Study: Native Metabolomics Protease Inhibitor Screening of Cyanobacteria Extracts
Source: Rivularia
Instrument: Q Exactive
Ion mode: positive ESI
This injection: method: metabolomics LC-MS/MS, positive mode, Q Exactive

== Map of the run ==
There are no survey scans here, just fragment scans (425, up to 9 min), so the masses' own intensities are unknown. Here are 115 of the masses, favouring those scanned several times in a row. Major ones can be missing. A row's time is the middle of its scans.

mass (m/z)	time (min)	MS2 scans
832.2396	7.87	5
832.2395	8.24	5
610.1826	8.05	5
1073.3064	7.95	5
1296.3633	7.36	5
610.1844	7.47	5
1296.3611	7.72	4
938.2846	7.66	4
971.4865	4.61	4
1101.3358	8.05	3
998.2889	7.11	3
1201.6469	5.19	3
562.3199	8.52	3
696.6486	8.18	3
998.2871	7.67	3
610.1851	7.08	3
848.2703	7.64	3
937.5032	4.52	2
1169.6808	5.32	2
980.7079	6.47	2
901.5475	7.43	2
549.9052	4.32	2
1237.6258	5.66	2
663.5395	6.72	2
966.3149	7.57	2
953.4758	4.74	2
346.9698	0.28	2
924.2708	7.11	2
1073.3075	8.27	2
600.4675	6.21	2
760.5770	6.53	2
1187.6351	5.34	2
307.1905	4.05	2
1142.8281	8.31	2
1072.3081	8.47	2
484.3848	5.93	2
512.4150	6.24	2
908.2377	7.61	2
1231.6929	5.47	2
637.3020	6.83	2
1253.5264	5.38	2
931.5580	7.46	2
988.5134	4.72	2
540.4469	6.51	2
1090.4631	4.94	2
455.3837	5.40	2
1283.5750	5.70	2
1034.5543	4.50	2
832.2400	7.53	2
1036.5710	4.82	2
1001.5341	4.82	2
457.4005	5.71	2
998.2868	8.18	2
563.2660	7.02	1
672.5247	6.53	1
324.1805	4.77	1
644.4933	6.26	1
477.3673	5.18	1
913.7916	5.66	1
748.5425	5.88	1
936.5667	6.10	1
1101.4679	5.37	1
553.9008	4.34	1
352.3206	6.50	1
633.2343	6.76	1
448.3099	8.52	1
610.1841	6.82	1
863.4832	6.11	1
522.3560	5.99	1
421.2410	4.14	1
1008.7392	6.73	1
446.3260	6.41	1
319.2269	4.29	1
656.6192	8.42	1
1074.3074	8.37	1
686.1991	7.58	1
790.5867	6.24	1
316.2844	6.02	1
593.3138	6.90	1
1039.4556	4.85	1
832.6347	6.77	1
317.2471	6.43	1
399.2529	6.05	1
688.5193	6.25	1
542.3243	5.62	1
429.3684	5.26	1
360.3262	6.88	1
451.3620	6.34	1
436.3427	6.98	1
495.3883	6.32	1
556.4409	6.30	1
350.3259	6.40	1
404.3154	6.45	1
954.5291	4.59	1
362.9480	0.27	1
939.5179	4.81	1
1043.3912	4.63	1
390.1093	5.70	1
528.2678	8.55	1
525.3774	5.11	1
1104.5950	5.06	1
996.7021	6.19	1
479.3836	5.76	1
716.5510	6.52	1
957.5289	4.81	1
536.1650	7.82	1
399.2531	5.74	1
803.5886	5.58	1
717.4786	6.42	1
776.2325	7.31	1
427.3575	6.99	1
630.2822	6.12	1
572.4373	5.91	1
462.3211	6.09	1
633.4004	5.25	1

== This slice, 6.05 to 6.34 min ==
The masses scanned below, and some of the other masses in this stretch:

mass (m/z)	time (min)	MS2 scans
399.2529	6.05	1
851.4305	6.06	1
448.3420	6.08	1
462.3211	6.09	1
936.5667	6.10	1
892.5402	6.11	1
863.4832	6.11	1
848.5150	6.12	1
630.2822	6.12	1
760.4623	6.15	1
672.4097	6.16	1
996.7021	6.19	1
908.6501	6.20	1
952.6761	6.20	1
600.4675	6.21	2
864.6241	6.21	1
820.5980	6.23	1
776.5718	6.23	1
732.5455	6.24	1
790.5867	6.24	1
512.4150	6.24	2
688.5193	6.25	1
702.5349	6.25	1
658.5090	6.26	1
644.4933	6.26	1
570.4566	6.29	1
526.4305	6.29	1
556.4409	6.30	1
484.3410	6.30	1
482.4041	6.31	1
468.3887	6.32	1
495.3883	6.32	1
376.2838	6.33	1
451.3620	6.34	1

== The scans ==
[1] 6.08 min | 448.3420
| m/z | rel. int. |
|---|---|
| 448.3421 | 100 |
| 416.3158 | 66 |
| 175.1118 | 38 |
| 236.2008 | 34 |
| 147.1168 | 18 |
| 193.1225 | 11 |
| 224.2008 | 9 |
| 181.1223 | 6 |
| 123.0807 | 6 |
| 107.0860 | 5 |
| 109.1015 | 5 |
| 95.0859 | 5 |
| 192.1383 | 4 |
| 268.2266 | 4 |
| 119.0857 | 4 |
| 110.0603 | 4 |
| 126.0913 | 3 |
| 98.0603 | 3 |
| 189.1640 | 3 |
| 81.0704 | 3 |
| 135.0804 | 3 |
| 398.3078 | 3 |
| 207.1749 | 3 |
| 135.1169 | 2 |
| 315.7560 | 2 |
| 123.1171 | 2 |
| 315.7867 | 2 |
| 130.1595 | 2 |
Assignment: The ion is C27H46NO4+.
Peak assignments: 448.3421 C27H46NO4+ (precursor); 416.3158 C26H42NO3+ (loss of CH4O); 398.3078 C26H40NO2+; 268.2266 C16H30NO2+; 236.2008 C15H26NO+; 224.2008 C14H26NO+; 193.1225 C12H17O2+; 192.1383 C12H18NO+; 189.1640 C14H21+; 181.1223 C11H17O2+; 175.1118 C12H15O+; 147.1168 C11H15+; 135.0804 C9H11O+; 126.0913 C7H12NO+; 123.0807 C8H11O+; 119.0857 C9H11+; 110.0603 C6H8NO+; 109.1015 C8H13+; 107.0860 C8H11+; 98.0603 C5H8NO+; 95.0859 C7H11+; 81.0704 C6H9+

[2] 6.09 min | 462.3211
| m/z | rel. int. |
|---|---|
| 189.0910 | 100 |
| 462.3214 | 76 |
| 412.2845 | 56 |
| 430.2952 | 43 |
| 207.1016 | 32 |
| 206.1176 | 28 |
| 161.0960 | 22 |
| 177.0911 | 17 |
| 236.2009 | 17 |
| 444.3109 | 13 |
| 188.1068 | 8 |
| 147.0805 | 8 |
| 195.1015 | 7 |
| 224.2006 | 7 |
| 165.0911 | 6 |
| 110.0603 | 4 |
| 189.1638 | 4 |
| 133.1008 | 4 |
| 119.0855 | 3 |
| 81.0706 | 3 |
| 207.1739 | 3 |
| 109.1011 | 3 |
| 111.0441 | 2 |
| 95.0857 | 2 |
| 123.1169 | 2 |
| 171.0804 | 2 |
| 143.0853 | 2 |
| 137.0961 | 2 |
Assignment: The ion is C27H44NO5+.
Peak assignments: 462.3214 C27H44NO5+ (precursor); 444.3109 C27H42NO4+ (loss of H2O); 430.2952 C26H40NO4+ (loss of CH4O); 412.2845 C26H38NO3+; 236.2009 C15H26NO+; 224.2006 C14H26NO+; 207.1016 C12H15O3+; 206.1176 C12H16NO2+; 195.1015 C11H15O3+; 189.1638 C14H21+; 189.0910 C12H13O2+; 188.1068 C12H14NO+; 177.0911 C11H13O2+; 165.0911 C10H13O2+; 161.0960 C11H13O+; 147.0805 C10H11O+; 133.1008 C10H13+; 110.0603 C6H8NO+

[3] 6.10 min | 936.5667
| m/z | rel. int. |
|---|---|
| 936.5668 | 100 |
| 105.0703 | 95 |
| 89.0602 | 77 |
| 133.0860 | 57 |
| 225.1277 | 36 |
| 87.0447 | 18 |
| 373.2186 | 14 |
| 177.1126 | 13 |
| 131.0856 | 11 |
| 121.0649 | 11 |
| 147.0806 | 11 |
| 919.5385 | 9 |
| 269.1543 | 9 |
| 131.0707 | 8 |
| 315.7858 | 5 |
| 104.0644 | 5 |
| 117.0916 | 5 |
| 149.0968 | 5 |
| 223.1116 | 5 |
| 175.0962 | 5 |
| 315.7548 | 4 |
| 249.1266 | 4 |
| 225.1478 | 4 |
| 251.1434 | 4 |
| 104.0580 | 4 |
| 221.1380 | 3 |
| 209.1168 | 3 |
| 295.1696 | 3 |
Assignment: Best ion formula, uncertain: C50H82NO15+.
Peak assignments: 936.5668 C50H82NO15+ (precursor); 373.2186 C26H29O2+; 269.1543 C18H21O2+; 251.1434 C18H19O+; 225.1277 C16H17O+; 223.1116 C16H15O+; 177.1126 C8H17O4+; 175.0962 C8H15O4+; 149.0968 C10H13O+; 147.0806 C10H11O+; 133.0860 C6H13O3+; 131.0856 C10H11+; 131.0707 C6H11O3+; 121.0649 C8H9O+; 117.0916 C6H13O2+; 105.0703 C8H9+; 89.0602 C4H9O2+; 87.0447 C4H7O2+

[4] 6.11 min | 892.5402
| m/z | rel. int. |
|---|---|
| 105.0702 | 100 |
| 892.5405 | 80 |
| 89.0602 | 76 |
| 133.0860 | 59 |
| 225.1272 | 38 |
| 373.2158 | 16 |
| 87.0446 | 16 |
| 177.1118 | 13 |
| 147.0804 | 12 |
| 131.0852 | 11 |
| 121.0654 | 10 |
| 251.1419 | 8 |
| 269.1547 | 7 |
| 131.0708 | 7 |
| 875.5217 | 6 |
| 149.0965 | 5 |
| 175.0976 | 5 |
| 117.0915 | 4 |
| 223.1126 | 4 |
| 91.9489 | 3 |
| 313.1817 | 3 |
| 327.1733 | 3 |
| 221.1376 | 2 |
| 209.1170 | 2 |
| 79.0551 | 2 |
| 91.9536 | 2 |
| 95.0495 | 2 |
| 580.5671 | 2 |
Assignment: C48H78NO14+; most likely C48H74O14 as [M+NH4]+. No structure assigned.
Peak assignments: 892.5405 C48H78NO14+ (precursor); 875.5217 C48H75O14+ (loss of NH3); 373.2158 C26H29O2+; 269.1547 C18H21O2+; 225.1272 C16H17O+; 223.1126 C16H15O+; 175.0976 C8H15O4+; 149.0965 C10H13O+; 147.0804 C10H11O+; 131.0852 C10H11+; 131.0708 C6H11O3+; 121.0654 C8H9O+; 117.0915 C6H13O2+; 105.0702 C8H9+; 87.0446 C4H7O2+

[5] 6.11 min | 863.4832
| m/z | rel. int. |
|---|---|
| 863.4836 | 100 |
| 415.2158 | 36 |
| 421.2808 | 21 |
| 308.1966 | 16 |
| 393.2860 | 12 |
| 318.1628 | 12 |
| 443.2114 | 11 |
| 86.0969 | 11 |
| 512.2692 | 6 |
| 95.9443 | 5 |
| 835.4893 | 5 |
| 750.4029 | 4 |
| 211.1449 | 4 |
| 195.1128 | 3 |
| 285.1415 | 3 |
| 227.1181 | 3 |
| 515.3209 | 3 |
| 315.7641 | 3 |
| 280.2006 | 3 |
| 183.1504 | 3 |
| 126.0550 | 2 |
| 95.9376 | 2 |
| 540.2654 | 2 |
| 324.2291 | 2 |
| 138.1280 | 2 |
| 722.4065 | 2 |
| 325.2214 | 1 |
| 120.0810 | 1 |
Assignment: Neutral losses: CO to 835.4893. By mass alone: 138.1280 C9H16N+, 86.0969 C5H12N+. Possible markers: 86.0969 (leucine or isoleucine immonium).

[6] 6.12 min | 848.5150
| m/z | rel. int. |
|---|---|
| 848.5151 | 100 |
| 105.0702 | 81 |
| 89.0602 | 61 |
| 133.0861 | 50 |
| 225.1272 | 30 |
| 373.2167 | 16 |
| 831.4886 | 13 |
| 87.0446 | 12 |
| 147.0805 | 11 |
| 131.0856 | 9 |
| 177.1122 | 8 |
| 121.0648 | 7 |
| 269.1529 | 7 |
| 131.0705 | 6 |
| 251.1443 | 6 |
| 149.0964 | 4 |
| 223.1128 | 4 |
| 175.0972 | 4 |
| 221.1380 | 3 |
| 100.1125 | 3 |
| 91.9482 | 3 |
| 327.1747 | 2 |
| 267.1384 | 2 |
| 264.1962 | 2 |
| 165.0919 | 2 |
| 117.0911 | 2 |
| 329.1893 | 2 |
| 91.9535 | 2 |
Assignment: C46H74NO13+; most likely C46H70O13 as [M+NH4]+. No structure assigned.
Ranked candidates for C46H70O13 [M+NH4]+: CC(OCCOCCOCCOCCOCCOCCOCCOCCOCCOCCOCCOCCOc1ccc(C(C)c2ccccc2)cc1)c1ccccc1 (in silico), p=0.11; not listed, p=0.89
Peak assignments: 848.5151 C46H74NO13+ (precursor); 831.4886 C46H71O13+ (loss of NH3); 373.2167 C26H29O2+; 251.1443 C18H19O+; 225.1272 C16H17O+; 223.1128 C16H15O+; 175.0972 C8H15O4+; 149.0964 C10H13O+; 147.0805 C10H11O+; 131.0856 C10H11+; 131.0705 C6H11O3+; 121.0648 C8H9O+; 105.0702 C8H9+; 87.0446 C4H7O2+

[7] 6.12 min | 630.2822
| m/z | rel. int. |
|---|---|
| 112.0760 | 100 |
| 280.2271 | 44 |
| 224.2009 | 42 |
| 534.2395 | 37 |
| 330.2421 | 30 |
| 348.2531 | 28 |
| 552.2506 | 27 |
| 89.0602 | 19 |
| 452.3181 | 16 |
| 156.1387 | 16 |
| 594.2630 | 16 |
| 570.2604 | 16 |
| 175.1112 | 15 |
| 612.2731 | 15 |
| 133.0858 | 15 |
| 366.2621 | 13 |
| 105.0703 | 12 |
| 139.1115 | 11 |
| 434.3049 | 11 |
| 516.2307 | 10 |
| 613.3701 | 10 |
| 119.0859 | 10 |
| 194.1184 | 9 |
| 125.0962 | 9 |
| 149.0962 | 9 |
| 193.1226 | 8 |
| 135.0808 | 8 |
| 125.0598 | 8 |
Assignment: Neutral losses: H2O to 612.2731, 2 H2O to 594.2630, C2H4O2 to 570.2604. By mass alone: 119.0859 C9H11+, 105.0703 C8H9+, 89.0602 C4H9O2+. Possible markers: 89.0602 (polyethylene glycol unit). Ranked ion formulas (unconfirmed): C35H40N3O8+ 0.13.

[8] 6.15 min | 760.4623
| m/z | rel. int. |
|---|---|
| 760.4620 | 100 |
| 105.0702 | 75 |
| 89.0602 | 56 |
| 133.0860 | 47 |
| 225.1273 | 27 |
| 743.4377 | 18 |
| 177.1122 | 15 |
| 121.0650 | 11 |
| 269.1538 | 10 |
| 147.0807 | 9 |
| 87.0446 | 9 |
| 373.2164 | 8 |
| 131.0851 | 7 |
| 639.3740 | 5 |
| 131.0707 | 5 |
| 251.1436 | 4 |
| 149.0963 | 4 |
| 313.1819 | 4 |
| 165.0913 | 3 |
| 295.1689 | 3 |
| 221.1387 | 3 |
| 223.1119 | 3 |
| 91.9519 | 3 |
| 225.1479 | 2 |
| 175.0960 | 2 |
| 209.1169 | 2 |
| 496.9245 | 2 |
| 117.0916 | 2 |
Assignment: Neutral losses: NH3 to 743.4377. By mass alone: 105.0702 C8H9+, 89.0602 C4H9O2+, 87.0446 C4H7O2+. Possible markers: 89.0602 (polyethylene glycol unit).

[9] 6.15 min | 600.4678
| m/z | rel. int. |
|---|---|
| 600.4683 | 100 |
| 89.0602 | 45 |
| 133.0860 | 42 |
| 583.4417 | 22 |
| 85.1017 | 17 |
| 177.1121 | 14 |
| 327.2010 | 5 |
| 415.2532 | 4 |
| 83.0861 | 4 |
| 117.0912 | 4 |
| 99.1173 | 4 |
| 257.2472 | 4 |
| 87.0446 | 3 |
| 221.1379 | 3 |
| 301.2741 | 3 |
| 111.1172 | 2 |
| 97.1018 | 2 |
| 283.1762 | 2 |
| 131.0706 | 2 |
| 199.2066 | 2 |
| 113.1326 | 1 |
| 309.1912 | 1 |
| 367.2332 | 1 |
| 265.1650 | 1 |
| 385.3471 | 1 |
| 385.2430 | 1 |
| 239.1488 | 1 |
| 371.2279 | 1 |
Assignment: [M+NH4]+ of C30H62O10; a weak lead is CCCCCCCCCCOCC(C)OCC(C)OCCOCCOCCOCCOCCOCCOCCO or something close to it. Likely class: Organooxygen compounds.
Peak assignments: 600.4683 C30H66NO10+ (precursor); 583.4417 C30H63O10+ (loss of NH3); 415.2532 C18H39O10+; 327.2010 C14H31O8+; 301.2741 C18H37O3+; 283.1762 C12H27O7+; 257.2472 C16H33O2+; 221.1379 C10H21O5+; 177.1121 C8H17O4+; 133.0860 C6H13O3+; 117.0912 C6H13O2+; 111.1172 C8H15+; 99.1173 C7H15+; 97.1018 C7H13+; 89.0602 C4H9O2+; 87.0446 C4H7O2+; 85.1017 C6H13+; 83.0861 C6H11+

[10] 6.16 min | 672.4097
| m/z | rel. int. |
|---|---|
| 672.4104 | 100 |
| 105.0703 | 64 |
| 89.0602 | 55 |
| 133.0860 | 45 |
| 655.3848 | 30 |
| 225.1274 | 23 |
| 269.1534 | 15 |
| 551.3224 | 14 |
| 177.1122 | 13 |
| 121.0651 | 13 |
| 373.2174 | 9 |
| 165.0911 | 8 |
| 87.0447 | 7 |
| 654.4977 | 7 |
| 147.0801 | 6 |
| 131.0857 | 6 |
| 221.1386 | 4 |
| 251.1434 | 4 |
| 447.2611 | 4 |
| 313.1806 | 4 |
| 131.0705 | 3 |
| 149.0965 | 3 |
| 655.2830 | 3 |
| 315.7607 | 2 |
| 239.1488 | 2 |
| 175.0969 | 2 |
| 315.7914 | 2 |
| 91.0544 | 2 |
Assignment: Neutral losses: NH3 to 655.3848. Ranked ion formulas (unconfirmed): C38H58NO9+ 0.58. Top candidate: [M+NH4]+ of C38H54O9. Assuming C38H58NO9+: peaks explained: 655.3848 C38H55O9+, 551.3224 C30H47O9+, 447.2611 C22H39O9+, 313.1806 C20H25O3+, 269.1534 C18H21O2+, 251.1434 C18H19O+, 225.1274 C16H17O+, 165.0911 C10H13O2+, 149.0965 C10H13O+, 147.0801 C10H11O+, 131.0857 C10H11+, 131.0705 C6H11O3+, 121.0651 C8H9O+, 105.0703 C8H9+, 87.0447 C4H7O2+.

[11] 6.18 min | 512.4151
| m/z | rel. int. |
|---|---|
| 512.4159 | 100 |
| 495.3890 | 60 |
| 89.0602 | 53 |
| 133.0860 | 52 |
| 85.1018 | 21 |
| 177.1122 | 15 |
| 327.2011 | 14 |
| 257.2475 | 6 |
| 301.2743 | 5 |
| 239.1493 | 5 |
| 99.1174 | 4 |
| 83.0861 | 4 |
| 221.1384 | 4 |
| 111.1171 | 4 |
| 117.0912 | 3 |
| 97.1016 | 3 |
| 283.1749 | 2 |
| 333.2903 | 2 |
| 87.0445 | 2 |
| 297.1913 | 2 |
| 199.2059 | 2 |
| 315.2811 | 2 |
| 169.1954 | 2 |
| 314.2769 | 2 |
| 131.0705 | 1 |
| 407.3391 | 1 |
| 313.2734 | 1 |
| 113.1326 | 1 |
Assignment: [M+NH4]+ of C26H54O8; a weak lead is Dodecylheptaglycol, CCCCCCCCCCCCOCCOCCOCCOCCOCCOCCOCCO or something close to it.
Peak assignments: 512.4159 C26H58NO8+ (precursor); 495.3890 C26H55O8+ (loss of NH3); 327.2011 C14H31O8+; 283.1749 C12H27O7+; 257.2475 C16H33O2+; 239.1493 C10H23O6+; 221.1384 C10H21O5+; 177.1122 C8H17O4+; 133.0860 C6H13O3+; 117.0912 C6H13O2+; 111.1171 C8H15+; 99.1174 C7H15+; 97.1016 C7H13+; 89.0602 C4H9O2+; 85.1018 C6H13+; 83.0861 C6H11+

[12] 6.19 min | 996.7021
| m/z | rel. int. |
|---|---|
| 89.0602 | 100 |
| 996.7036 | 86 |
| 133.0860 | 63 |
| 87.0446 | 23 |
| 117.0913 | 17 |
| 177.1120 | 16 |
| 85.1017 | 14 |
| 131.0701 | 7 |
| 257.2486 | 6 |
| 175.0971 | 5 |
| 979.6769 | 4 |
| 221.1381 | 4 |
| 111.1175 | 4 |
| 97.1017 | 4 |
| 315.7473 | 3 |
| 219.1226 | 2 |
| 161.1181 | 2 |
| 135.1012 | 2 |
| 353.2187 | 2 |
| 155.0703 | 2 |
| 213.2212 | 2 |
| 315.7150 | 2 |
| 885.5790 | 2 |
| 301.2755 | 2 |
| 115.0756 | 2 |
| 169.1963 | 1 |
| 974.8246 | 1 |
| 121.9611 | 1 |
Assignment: C48H102NO19+; most likely C48H98O19 as [M+NH4]+. No structure assigned.
Peak assignments: 996.7036 C48H102NO19+ (precursor); 979.6769 C48H99O19+ (loss of NH3); 257.2486 C16H33O2+; 177.1120 C8H17O4+; 175.0971 C8H15O4+; 133.0860 C6H13O3+; 131.0701 C6H11O3+; 117.0913 C6H13O2+; 89.0602 C4H9O2+; 87.0446 C4H7O2+; 85.1017 C6H13+

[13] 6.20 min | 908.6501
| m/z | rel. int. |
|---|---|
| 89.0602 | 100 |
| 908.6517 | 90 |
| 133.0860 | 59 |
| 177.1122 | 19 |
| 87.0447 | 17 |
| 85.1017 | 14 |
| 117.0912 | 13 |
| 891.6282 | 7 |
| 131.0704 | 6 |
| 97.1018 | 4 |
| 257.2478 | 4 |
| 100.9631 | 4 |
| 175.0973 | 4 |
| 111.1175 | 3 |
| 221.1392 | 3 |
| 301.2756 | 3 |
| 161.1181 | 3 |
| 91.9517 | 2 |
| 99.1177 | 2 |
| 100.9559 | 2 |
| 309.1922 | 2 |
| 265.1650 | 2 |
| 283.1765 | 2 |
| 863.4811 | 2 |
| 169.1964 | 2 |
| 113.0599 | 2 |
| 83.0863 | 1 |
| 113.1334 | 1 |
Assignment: C44H94NO17+; most likely C44H90O17 as [M+NH4]+. No structure assigned. Likely class: Organooxygen compounds.
Peak assignments: 908.6517 C44H94NO17+ (precursor); 891.6282 C44H91O17+ (loss of NH3); 257.2478 C16H33O2+; 177.1122 C8H17O4+; 133.0860 C6H13O3+; 131.0704 C6H11O3+; 117.0912 C6H13O2+; 97.1018 C7H13+; 89.0602 C4H9O2+; 87.0447 C4H7O2+; 85.1017 C6H13+

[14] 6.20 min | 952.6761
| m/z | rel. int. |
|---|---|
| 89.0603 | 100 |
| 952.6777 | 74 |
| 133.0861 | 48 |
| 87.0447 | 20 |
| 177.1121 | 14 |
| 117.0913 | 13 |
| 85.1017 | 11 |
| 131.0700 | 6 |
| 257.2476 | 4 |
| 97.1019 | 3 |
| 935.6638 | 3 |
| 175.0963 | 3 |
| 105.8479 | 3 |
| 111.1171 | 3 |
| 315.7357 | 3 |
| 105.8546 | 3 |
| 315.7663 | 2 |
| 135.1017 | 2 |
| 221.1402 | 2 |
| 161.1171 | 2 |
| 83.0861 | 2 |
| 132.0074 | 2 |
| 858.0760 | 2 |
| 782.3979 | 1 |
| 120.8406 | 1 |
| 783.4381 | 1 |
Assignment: [M+NH4]+ of C46H94O18; a weak lead is CCCCCCCCCCCCOCCOCCOCCOCCOCCOCCOCCOCCOCCOCCOCCOCCOCCOCCOCCOCCOCCO or something close to it.
Peak assignments: 952.6777 C46H98NO18+ (precursor); 257.2476 C16H33O2+; 177.1121 C8H17O4+; 133.0861 C6H13O3+; 131.0700 C6H11O3+; 117.0913 C6H13O2+; 89.0603 C4H9O2+; 87.0447 C4H7O2+; 85.1017 C6H13+

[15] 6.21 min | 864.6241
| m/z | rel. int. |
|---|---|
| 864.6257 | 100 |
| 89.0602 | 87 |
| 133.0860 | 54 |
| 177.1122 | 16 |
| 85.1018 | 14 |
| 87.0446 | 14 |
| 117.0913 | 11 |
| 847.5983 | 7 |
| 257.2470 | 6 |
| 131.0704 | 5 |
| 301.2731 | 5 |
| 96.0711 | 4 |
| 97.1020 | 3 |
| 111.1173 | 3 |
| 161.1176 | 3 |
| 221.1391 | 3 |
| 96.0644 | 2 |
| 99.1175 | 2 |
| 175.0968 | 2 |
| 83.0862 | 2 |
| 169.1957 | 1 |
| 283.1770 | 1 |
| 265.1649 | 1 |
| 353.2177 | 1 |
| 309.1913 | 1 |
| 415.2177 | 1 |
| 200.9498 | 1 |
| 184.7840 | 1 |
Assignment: C42H90NO16+; most likely C42H86O16 as [M+NH4]+. No structure assigned.
Peak assignments: 864.6257 C42H90NO16+ (precursor); 847.5983 C42H87O16+ (loss of NH3); 301.2731 C18H37O3+; 257.2470 C16H33O2+; 177.1122 C8H17O4+; 133.0860 C6H13O3+; 131.0704 C6H11O3+; 117.0913 C6H13O2+; 89.0602 C4H9O2+; 87.0446 C4H7O2+; 85.1018 C6H13+

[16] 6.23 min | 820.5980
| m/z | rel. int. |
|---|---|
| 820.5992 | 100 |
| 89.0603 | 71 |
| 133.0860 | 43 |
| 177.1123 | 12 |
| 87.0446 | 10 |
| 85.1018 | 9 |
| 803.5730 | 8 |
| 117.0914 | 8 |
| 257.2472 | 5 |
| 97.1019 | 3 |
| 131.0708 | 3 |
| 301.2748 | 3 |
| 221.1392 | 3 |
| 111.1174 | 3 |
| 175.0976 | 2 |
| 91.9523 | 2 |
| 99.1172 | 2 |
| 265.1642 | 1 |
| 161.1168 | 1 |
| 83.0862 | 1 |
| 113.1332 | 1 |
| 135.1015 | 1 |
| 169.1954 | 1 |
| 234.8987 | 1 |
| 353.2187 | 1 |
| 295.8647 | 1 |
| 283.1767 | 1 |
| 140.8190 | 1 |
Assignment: [M+NH4]+ of C40H82O15; a weak lead is CCCCCCCCCCCCOCCOCCOCCOCCOCCOCCOCCOCCOCCOCCOCCOCCOCCOCCO or something close to it. Likely class: Organooxygen compounds.
Peak assignments: 820.5992 C40H86NO15+ (precursor); 803.5730 C40H83O15+ (loss of NH3); 257.2472 C16H33O2+; 177.1123 C8H17O4+; 133.0860 C6H13O3+; 131.0708 C6H11O3+; 117.0914 C6H13O2+; 97.1019 C7H13+; 89.0603 C4H9O2+; 87.0446 C4H7O2+; 85.1018 C6H13+

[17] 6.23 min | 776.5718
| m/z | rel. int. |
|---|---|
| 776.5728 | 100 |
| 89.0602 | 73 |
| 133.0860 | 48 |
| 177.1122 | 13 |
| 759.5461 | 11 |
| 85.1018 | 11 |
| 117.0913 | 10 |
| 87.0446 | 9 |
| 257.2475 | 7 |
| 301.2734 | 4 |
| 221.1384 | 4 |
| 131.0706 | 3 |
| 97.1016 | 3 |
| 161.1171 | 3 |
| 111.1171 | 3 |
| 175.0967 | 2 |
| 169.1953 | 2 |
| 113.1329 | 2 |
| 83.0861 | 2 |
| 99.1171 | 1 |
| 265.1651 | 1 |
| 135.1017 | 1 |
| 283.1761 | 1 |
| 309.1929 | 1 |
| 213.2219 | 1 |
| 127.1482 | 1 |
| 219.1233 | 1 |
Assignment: [M+NH4]+ of C38H78O14; a weak lead is CCCCCCCCCCCCOCCOCCOCCOCCOCCOCCOCCOCCOCCOCCOCCOCCOCCO or something close to it. Likely class: Organooxygen compounds.
Ranked candidates for C38H78O14 [M+NH4]+: CCCCCCCCCCCCOCCOCCOCCOCCOCCOCCOCCOCCOCCOCCOCCOCCOCCO, p=0.37; not listed, p=0.63
Peak assignments: 776.5728 C38H82NO14+ (precursor); 759.5461 C38H79O14+ (loss of NH3); 301.2734 C18H37O3+; 257.2475 C16H33O2+; 221.1384 C10H21O5+; 177.1122 C8H17O4+; 133.0860 C6H13O3+; 131.0706 C6H11O3+; 117.0913 C6H13O2+; 97.1016 C7H13+; 89.0602 C4H9O2+; 87.0446 C4H7O2+; 85.1018 C6H13+

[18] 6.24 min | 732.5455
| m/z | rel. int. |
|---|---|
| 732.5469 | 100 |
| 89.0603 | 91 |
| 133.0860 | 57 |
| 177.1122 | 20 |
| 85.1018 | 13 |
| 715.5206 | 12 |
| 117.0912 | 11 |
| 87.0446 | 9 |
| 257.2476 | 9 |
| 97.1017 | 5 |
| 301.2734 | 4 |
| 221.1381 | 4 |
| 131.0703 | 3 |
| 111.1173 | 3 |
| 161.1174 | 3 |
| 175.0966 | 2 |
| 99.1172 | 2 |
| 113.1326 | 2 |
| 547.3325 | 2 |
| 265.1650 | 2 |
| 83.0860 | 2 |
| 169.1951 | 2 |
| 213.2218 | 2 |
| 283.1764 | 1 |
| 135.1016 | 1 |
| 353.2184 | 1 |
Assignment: [M+NH4]+ of C36H74O13; a weak lead is CCCCCCCCCCCCOCCOCCOCCOCCOCCOCCOCCOCCOCCOCCOCCOCCO or something close to it.
Peak assignments: 732.5469 C36H78NO13+ (precursor); 715.5206 C36H75O13+ (loss of NH3); 301.2734 C18H37O3+; 257.2476 C16H33O2+; 221.1381 C10H21O5+; 177.1122 C8H17O4+; 133.0860 C6H13O3+; 117.0912 C6H13O2+; 97.1017 C7H13+; 89.0603 C4H9O2+; 87.0446 C4H7O2+; 85.1018 C6H13+

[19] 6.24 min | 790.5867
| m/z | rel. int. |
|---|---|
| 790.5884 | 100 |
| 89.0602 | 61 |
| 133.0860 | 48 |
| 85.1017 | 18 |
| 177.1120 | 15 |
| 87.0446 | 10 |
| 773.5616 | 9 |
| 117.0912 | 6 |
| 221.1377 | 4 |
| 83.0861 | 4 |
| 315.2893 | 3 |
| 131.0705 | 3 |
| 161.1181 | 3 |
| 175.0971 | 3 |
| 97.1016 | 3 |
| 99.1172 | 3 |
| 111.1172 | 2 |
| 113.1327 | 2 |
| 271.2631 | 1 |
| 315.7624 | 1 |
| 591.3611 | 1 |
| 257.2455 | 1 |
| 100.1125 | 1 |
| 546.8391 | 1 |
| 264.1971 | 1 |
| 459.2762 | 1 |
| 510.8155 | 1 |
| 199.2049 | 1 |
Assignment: C39H84NO14+; most likely C39H80O14 as [M+NH4]+. No structure assigned.
Ranked candidates for C39H80O14 [M+NH4]+: CCCCCCCCCCCCCOCCOCCOCCOCCOCCOCCOCCOCCOCCOCCOCCOCCOCCO, p=0.45; CC(C)CCCCCCCCCCOCCOCCOCCOCCOCCOCCOCCOCCOCCOCCOCCOCCOCCO, p=0.05; not listed, p=0.50
Peak assignments: 790.5884 C39H84NO14+ (precursor); 773.5616 C39H81O14+ (loss of NH3); 315.2893 C19H39O3+; 177.1120 C8H17O4+; 175.0971 C8H15O4+; 161.1181 C8H17O3+; 133.0860 C6H13O3+; 131.0705 C6H11O3+; 117.0912 C6H13O2+; 99.1172 C7H15+; 97.1016 C7H13+; 89.0602 C4H9O2+; 87.0446 C4H7O2+; 85.1017 C6H13+; 83.0861 C6H11+

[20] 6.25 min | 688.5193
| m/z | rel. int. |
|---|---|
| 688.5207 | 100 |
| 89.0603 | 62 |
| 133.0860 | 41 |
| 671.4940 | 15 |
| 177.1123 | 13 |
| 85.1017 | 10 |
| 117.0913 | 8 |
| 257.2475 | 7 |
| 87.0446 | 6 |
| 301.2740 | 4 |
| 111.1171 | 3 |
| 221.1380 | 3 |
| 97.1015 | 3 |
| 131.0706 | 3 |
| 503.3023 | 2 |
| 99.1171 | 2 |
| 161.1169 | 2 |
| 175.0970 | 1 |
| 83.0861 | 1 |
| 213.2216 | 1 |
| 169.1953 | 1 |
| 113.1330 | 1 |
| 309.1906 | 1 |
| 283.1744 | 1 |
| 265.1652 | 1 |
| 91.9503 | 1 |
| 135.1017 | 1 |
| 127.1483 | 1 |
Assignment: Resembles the [M+NH4]+ spectrum of Polidocanol (CCCCCCCCCCCCOCCOCCOCCOCCOCCOCCOCCOCCOCCO, m/z 600.4681); the precursor differs by +C4H8O2. So [M+NH4]+ of C34H70O12. The formula is firmer than the structure.
Peak assignments: 688.5207 C34H74NO12+ (precursor); 671.4940 C34H71O12+ (loss of NH3); 309.1906 C14H29O7+; 301.2740 C18H37O3+; 265.1652 C12H25O6+; 257.2475 C16H33O2+; 221.1380 C10H21O5+; 213.2216 C14H29O+; 177.1123 C8H17O4+; 175.0970 C8H15O4+; 169.1953 C12H25+; 161.1169 C8H17O3+; 135.1017 C6H15O3+; 133.0860 C6H13O3+; 131.0706 C6H11O3+; 127.1483 C9H19+; 117.0913 C6H13O2+; 113.1330 C8H17+; 111.1171 C8H15+; 99.1171 C7H15+; 97.1015 C7H13+; 89.0603 C4H9O2+; 87.0446 C4H7O2+; 85.1017 C6H13+; 83.0861 C6H11+

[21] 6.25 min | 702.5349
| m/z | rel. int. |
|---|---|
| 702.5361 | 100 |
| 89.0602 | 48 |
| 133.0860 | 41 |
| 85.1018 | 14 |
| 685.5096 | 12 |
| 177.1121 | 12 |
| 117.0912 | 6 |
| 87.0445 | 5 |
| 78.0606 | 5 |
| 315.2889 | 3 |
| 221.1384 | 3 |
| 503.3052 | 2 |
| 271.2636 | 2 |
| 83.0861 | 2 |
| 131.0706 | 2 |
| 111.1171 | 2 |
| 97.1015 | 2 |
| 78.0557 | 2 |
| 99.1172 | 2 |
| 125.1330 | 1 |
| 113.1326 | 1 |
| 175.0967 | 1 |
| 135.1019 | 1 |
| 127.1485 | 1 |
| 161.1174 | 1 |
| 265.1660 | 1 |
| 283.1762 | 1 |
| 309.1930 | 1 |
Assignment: Neutral losses: NH3 to 685.5096. By mass alone: 89.0602 C4H9O2+, 87.0445 C4H7O2+, 85.1018 C6H13+. Possible markers: 89.0602 (polyethylene glycol unit).

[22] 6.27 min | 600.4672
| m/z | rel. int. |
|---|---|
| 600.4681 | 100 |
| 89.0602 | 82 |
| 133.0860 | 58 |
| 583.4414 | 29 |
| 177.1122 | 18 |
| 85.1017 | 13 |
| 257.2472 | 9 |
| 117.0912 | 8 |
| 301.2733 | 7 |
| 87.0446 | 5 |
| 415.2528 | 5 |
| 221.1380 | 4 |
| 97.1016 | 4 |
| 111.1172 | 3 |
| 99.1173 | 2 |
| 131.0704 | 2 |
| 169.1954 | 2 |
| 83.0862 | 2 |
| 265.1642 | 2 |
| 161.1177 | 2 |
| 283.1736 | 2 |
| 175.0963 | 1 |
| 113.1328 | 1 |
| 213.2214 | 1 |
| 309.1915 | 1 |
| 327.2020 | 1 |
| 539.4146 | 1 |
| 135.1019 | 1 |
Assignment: C30H62O10, seen as [M+NH4]+. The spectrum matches Polidocanol, CCCCCCCCCCCCOCCOCCOCCOCCOCCOCCOCCOCCOCCO (MSI level 2). Chain isomers are possible.
Peak assignments: 600.4681 C30H66NO10+ (precursor); 583.4414 C30H63O10+ (loss of NH3); 415.2528 C18H39O10+; 327.2020 C14H31O8+; 309.1915 C14H29O7+; 301.2733 C18H37O3+; 265.1642 C12H25O6+; 257.2472 C16H33O2+; 221.1380 C10H21O5+; 213.2214 C14H29O+; 177.1122 C8H17O4+; 175.0963 C8H15O4+; 169.1954 C12H25+; 161.1177 C8H17O3+; 135.1019 C6H15O3+; 133.0860 C6H13O3+; 131.0704 C6H11O3+; 117.0912 C6H13O2+; 113.1328 C8H17+; 111.1172 C8H15+; 99.1173 C7H15+; 97.1016 C7H13+; 89.0602 C4H9O2+; 87.0446 C4H7O2+; 85.1017 C6H13+; 83.0862 C6H11+

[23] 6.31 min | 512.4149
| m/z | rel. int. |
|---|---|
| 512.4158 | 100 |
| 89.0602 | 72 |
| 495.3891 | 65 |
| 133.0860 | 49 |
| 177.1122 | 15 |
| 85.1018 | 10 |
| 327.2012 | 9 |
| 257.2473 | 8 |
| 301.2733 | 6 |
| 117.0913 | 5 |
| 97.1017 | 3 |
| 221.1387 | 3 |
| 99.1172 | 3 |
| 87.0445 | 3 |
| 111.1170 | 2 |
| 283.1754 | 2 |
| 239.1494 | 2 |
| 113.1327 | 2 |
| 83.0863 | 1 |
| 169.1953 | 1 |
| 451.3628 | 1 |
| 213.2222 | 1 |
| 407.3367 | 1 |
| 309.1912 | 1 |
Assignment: Likely Dodecylheptaglycol, CCCCCCCCCCCCOCCOCCOCCOCCOCCOCCOCCO or a close isomer (C26H54O8, [M+NH4]+). Likely class: Organooxygen compounds.
Peak assignments: 512.4158 C26H58NO8+ (precursor); 495.3891 C26H55O8+ (loss of NH3); 327.2012 C14H31O8+; 257.2473 C16H33O2+; 177.1122 C8H17O4+; 133.0860 C6H13O3+; 117.0913 C6H13O2+; 97.1017 C7H13+; 89.0602 C4H9O2+; 85.1018 C6H13+

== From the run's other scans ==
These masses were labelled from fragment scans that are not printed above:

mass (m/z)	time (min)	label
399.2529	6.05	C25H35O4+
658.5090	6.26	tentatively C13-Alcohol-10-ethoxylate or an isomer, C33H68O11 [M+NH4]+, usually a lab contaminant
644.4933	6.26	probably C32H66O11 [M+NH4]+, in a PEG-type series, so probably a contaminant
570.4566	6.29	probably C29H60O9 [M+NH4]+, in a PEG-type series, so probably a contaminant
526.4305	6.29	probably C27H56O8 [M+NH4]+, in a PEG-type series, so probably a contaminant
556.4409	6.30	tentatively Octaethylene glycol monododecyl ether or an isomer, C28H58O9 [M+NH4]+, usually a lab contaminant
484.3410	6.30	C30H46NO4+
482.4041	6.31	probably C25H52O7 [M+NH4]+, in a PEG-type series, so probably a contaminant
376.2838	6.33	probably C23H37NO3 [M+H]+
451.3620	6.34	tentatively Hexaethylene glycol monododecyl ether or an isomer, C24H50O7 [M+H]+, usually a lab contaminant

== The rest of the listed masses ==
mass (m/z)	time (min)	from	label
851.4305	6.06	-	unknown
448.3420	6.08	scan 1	C27H46NO4+
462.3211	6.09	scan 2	C27H44NO5+
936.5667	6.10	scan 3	tentatively C50H82NO15+
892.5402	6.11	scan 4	probably C48H74O14 [M+NH4]+
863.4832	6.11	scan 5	unknown
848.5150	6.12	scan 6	probably C46H70O13 [M+NH4]+
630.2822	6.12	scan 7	unknown
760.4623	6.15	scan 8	unknown
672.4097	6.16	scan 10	unknown
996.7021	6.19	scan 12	probably C48H98O19 [M+NH4]+, in a PEG-type series, so probably a contaminant
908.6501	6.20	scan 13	probably C44H90O17 [M+NH4]+, in a PEG-type series, so probably a contaminant
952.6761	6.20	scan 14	tentatively CCCCCCCCCCCCOCCOCCOCCOCCOCCOCCOCCOCCOCCOCCOCCOCCOCCOCCOCCOCCOCCO or an isomer, C46H94O18 [M+NH4]+, usually a lab contaminant
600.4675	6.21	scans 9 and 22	putatively Polidocanol or an isomer, C30H62O10 [M+NH4]+, usually a lab contaminant
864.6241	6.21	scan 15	probably C42H86O16 [M+NH4]+, in a PEG-type series, so probably a contaminant
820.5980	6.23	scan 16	tentatively CCCCCCCCCCCCOCCOCCOCCOCCOCCOCCOCCOCCOCCOCCOCCOCCOCCOCCO or an isomer, C40H82O15 [M+NH4]+, usually a lab contaminant
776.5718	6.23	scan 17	tentatively CCCCCCCCCCCCOCCOCCOCCOCCOCCOCCOCCOCCOCCOCCOCCOCCOCCO or an isomer, C38H78O14 [M+NH4]+, usually a lab contaminant
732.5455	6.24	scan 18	tentatively CCCCCCCCCCCCOCCOCCOCCOCCOCCOCCOCCOCCOCCOCCOCCOCCO or an isomer, C36H74O13 [M+NH4]+, usually a lab contaminant
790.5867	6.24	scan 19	probably C39H80O14 [M+NH4]+
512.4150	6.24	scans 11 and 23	likely Dodecylheptaglycol or an isomer, C26H54O8 [M+NH4]+, usually a lab contaminant
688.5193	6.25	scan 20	probably C34H70O12 [M+NH4]+, in a PEG-type series, so probably a contaminant
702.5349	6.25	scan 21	unknown
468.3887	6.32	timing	probably [M+NH4]+ of the molecule that gives 451.3620 (tentatively Hexaethylene glycol monododecyl ether or an isomer), usually a lab contaminant
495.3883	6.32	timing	probably [M+H]+ of the molecule that gives 512.4150 (likely Dodecylheptaglycol or an isomer), usually a lab contaminant

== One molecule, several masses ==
- At 6.24 min, 2 masses probably come from one molecule, likely Dodecylheptaglycol or an isomer (C26H54O8), usually a lab contaminant: 512.4150 [M+NH4]+ and 495.3883 [M+H]+.
- At 6.34 min, 2 masses probably come from one molecule, tentatively Hexaethylene glycol monododecyl ether or an isomer (C24H50O7), usually a lab contaminant: 451.3620 [M+H]+ and 468.3887 [M+NH4]+.